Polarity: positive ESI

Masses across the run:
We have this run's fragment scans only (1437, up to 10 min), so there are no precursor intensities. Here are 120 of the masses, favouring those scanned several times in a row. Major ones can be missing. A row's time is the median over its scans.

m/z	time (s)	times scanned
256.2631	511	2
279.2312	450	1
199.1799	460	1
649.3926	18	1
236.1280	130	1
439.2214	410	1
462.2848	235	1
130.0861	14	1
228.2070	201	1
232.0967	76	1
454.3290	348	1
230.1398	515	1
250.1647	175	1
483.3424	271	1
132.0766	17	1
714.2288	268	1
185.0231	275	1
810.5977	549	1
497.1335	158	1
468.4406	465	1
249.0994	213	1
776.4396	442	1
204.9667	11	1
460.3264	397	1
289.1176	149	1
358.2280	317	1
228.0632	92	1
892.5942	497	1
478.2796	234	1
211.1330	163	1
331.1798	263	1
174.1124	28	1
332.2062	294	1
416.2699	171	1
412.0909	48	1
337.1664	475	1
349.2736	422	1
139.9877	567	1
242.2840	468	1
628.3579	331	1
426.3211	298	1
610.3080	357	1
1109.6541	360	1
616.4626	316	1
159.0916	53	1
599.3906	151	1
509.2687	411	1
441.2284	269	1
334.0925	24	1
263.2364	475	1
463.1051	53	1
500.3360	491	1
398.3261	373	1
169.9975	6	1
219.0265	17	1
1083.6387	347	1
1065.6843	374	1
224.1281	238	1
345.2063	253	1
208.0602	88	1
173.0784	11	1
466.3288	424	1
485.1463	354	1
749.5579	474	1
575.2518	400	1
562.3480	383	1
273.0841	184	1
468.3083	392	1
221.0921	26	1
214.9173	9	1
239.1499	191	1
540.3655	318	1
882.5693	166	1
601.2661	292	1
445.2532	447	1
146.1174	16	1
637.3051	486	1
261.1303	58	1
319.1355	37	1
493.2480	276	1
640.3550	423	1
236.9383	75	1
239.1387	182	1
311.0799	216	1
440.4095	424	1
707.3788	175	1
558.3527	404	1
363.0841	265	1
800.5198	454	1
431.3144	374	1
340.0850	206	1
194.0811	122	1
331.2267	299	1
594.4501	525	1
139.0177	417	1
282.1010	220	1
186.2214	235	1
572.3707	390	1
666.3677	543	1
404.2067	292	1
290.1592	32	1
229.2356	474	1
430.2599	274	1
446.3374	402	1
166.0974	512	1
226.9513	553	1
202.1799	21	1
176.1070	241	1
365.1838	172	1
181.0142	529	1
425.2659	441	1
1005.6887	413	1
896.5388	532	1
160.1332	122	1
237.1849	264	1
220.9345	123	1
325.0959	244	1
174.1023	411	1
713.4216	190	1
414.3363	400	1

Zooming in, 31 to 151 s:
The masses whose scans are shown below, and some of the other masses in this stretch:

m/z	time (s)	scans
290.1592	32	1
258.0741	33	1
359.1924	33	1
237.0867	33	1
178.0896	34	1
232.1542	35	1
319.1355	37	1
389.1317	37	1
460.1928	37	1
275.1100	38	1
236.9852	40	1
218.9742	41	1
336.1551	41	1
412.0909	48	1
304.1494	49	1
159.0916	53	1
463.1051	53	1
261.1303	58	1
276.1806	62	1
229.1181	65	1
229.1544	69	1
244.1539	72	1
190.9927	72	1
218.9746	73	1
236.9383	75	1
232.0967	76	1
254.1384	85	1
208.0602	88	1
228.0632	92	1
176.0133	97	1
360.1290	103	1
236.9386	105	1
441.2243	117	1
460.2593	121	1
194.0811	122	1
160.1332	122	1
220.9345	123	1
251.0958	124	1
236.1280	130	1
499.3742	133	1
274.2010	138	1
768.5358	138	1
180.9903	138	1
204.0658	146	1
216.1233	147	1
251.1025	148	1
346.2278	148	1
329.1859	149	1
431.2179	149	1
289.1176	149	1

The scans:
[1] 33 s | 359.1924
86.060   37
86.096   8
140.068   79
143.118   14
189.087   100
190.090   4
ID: Likely formula C15H26N4O6 ([M+H]+, ion C15H27N4O6+).
Ranked candidates for C15H26N4O6 [M+H]+:
- CC(C)CC(NC(=O)CN)C(=O)N1CC(O)CC1C(=O)NCC(=O)O (in silico) (10%)
- CCC(C)C(NC(=O)CN)C(=O)N1CC(O)CC1C(=O)NCC(=O)O (in silico) (4%)
- something else (86%)
Assigned peaks:
- 86.060 C4H8NO+
- 86.096 C5H12N+
- 143.118 C7H15N2O+
- 189.087 C7H13N2O4+

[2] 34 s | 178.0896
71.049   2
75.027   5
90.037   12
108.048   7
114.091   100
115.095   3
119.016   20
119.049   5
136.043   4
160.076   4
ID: Best ion formula, uncertain: C7H16NO2S+.
Assigned peaks:
- 75.027 C3H7S+
- 90.037 C3H8NS+ (loss of C4H8O2)
- 108.048 C3H10NOS+ (loss of C4H6O)
- 114.091 C6H12NO+ (loss of CH4OS)
- 119.016 C4H7O2S+ (loss of C3H9N)

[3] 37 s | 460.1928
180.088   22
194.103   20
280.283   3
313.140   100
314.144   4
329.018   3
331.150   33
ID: 5-methyltetrahydrofolic acid, CN1c2c(nc(N)[nH]c2=O)NCC1CNc1ccc(C(=O)NC(CCC(=O)O)C(=O)O)cc1; C20H25N7O6, [M+H]+. No standard was run. Class: Pteridines and derivatives.
Ranked candidates for C20H25N7O6 [M+H]+:
- 5-methyltetrahydrofolic acid, CN1c2c(nc(N)[nH]c2=O)NCC1CNc1ccc(C(=O)NC(CCC(=O)O)C(=O)O)cc1 (93%)
- something else (7%)
Assigned peaks:
- 180.088 C7H10N5O+ (piece *C1CNc2nc(N)[nH]c(=O)c2N1C)
- 331.150 C15H19N6O3+

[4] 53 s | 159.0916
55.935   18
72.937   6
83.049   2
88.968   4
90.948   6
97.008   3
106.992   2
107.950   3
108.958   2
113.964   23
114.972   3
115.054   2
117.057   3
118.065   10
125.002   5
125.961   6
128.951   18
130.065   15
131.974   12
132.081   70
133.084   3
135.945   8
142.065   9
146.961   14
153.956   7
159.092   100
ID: Ion formula C10H11N2+; adduct and structure open.
Assigned peaks:
- 118.065 C8H8N+ (loss of C2H3N)
- 130.065 C9H8N+ (loss of CH3N)
- 132.081 C9H10N+ (loss of HCN)
- 142.065 C10H8N+ (loss of NH3)
- 159.092 C10H11N2+ (precursor)

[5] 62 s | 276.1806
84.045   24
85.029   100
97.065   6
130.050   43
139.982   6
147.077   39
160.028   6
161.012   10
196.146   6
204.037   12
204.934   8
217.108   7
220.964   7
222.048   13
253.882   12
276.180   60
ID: Likely formula C13H25NO5 ([M+H]+, ion C13H26NO5+). This scan alone may not settle the call.
Assigned peaks:
- 84.045 C4H6NO+
- 85.029 C4H5O2+
- 97.065 C6H9O+
- 130.050 C5H8NO3+
- 217.108 C10H17O5+ (loss of C3H9N)
- 276.180 C13H26NO5+ (precursor)

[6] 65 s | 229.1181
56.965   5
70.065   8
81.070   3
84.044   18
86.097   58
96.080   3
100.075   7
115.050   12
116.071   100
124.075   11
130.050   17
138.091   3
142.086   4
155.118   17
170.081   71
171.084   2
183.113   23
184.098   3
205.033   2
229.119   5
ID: Likely formula C10H16N2O4 ([M+H]+, ion C10H17N2O4+). Class: Carboxylic acids and derivatives.
Assigned peaks:
- 70.065 C4H8N+
- 84.044 C4H6NO+
- 86.097 C5H12N+
- 100.075 C5H10NO+
- 115.050 C4H7N2O2+
- 116.071 C5H10NO2+
- 124.075 C7H10NO+
- 130.050 C5H8NO3+ (loss of C5H9NO)
- 155.118 C8H15N2O+ (loss of C2H2O3)
- 170.081 C8H12NO3+ (loss of C2H5NO)
- 183.113 C9H15N2O2+ (loss of CH2O2)
- 229.119 C10H17N2O4+ (precursor)

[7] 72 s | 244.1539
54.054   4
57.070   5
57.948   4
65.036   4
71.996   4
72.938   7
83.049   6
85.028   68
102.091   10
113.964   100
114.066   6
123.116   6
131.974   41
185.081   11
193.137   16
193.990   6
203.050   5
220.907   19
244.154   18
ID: Ion formula C12H22NO4+; adduct and structure open. Much of the strong signal is not assigned to this ion.

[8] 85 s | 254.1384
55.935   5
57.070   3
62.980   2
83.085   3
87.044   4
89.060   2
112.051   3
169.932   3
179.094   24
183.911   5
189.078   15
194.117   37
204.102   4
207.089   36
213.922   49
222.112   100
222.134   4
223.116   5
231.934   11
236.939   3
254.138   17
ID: Neutral losses: CH4O to 222.112, C2H4O2 to 194.117. Formula: undetermined. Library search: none.

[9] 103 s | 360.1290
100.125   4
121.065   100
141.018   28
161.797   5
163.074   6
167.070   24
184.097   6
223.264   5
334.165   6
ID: Likely formula C15H18O9 ([M+NH4]+, ion C15H22NO9+). Class: Organooxygen compounds.
Assigned peaks:
- 121.065 C8H9O+
- 141.018 C6H5O4+
- 167.070 C9H11O3+
- 184.097 C9H14NO3+

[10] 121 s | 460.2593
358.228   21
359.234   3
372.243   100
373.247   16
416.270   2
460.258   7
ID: Best ion formula, uncertain: C28H34N3O3+.
Assigned peaks:
- 358.228 C24H28N3+
- 372.243 C25H30N3+ (loss of C3H4O3)
- 460.258 C28H34N3O3+ (precursor)

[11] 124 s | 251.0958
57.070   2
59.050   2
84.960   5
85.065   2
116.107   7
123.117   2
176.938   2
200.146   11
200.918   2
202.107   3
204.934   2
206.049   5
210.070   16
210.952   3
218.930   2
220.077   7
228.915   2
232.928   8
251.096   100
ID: Fragments with one fitting formula: 123.117 C9H15+, 85.065 C5H9O+, 59.050 C3H7O+, 57.070 C4H9+. Formula: undetermined. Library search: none.

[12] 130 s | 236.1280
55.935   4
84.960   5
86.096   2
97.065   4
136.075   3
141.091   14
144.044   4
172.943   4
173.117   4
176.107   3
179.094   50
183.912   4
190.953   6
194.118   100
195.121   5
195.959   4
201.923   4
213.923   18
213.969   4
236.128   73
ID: Likely formula C13H17NO3 ([M+H]+, ion C13H18NO3+).
Assigned peaks:
- 141.091 C8H13O2+ (loss of C5H5NO)
- 179.094 C10H13NO2+•
- 194.118 C11H16NO2+ (loss of C2H2O)
- 236.128 C13H18NO3+ (precursor)

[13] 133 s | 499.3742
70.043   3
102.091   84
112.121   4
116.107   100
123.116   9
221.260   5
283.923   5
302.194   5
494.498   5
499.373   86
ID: Likely formula C27H50N2O6 ([M+H]+, ion C27H51N2O6+).
Assigned peaks:
- 102.091 C5H12NO+
- 116.107 C6H14NO+
- 123.116 C9H15+
- 499.373 C27H51N2O6+ (precursor)

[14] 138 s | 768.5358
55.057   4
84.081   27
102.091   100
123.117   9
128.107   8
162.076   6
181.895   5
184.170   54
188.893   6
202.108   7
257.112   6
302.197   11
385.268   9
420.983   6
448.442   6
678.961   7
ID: Fragments with one fitting formula: 162.076 C6H12NO4+, 123.117 C9H15+, 102.091 C5H12NO+, 84.081 C5H10N+. Often a marker: 84.081 (lysine or pipecolate immonium); isomers are possible. Formula: undetermined. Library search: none.

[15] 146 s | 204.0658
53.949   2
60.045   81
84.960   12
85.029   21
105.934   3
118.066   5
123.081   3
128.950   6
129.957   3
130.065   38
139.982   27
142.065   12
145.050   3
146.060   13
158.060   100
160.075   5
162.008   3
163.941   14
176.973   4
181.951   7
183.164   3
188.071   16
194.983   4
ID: Ion formula C11H10NO3+; adduct and structure open.
Ranked candidates for C11H9NO3 [M+H]+:
- Indole-3-pyrubate, O=C(O)C(=O)Cc1c[nH]c2ccccc12 (41%)
- 2-(1H-indol-3-yl)-3-oxopropanoic acid, O=CC(C(=O)O)c1c[nH]c2ccccc12 (3%)
- something else (56%)
Assigned peaks:
- 85.029 C4H5O2+
- 118.066 C8H8N+ (loss of C3H2O3)
- 130.065 C9H8N+ (loss of C2H2O3)
- 142.065 C10H8N+ (loss of CH2O3)
- 146.060 C9H8NO+ (loss of C2H2O2)
- 158.060 C10H8NO+ (loss of CH2O2)
- 160.075 C10H10NO+ (loss of CO2)

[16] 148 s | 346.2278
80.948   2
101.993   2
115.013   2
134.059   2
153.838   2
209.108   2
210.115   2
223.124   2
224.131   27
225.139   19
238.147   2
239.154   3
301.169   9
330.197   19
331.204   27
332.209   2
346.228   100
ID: Ion formula C23H28N3+; adduct and structure open. Class: Triphenyl compounds.
Assigned peaks:
- 209.108 C14H13N2+
- 224.131 C15H16N2+•
- 225.139 C15H17N2+
- 239.154 C16H19N2+
- 301.169 C21H21N2+ (loss of C2H7N)
- 330.197 C22H24N3+ (loss of CH4)
- 331.204 C22H25N3+•
- 346.228 C23H28N3+ (precursor)

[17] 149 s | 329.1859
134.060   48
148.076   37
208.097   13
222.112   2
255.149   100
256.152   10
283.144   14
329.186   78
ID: Likely formula C19H24N2O3 ([M+H]+, ion C19H25N2O3+).
Assigned peaks:
- 134.060 C8H8NO+
- 148.076 C9H10NO+
- 208.097 C11H14NO3+
- 255.149 C16H19N2O+ (loss of C3H6O2)
- 283.144 C17H19N2O2+ (loss of C2H6O)
- 329.186 C19H25N2O3+ (precursor)

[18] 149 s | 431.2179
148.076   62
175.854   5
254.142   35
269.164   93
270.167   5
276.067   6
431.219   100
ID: Neutral losses: C6H10O5 to 269.164. Tentative formulas, best first: C23H31N2O6+ 0.09. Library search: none.

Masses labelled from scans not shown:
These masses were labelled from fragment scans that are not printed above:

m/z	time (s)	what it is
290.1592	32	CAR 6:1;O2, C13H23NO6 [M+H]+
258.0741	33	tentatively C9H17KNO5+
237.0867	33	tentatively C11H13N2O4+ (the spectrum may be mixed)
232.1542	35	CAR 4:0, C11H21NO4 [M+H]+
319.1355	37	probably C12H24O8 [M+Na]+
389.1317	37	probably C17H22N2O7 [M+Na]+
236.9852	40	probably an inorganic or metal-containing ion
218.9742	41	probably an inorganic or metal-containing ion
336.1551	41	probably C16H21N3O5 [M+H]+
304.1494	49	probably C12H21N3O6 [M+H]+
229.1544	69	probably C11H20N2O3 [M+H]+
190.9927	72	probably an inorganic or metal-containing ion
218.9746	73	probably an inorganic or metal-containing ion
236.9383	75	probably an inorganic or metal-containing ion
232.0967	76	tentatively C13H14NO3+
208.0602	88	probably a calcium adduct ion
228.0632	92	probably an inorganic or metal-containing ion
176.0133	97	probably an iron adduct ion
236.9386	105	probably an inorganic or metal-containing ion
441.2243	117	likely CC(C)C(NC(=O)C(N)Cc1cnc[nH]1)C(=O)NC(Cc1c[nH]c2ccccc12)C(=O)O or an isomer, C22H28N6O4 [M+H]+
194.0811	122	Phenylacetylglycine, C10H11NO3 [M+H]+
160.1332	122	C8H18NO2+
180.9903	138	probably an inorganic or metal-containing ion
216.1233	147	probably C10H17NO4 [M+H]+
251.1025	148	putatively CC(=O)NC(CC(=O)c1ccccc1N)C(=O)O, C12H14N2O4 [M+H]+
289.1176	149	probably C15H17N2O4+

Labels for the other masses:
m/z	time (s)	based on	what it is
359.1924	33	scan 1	probably C15H26N4O6 [M+H]+
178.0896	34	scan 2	tentatively C7H16NO2S+
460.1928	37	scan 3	5-methyltetrahydrofolic acid, C20H25N7O6 [M+H]+
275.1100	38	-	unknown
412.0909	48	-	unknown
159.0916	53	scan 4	C10H11N2+
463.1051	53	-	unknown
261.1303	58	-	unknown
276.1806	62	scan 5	probably C13H25NO5 [M+H]+
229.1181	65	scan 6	probably C10H16N2O4 [M+H]+
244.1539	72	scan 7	probably C12H22NO4+ (the spectrum may be mixed)
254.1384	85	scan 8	unknown
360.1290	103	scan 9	probably C15H18O9 [M+NH4]+
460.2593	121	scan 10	tentatively C28H34N3O3+
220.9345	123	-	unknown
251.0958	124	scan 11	unknown
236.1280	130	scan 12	probably C13H17NO3 [M+H]+
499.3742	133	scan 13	probably C27H50N2O6 [M+H]+
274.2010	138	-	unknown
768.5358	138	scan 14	unknown
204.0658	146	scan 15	C11H10NO3+
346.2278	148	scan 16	C23H28N3+
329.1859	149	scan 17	probably C19H24N2O3 [M+H]+
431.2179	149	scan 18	unknown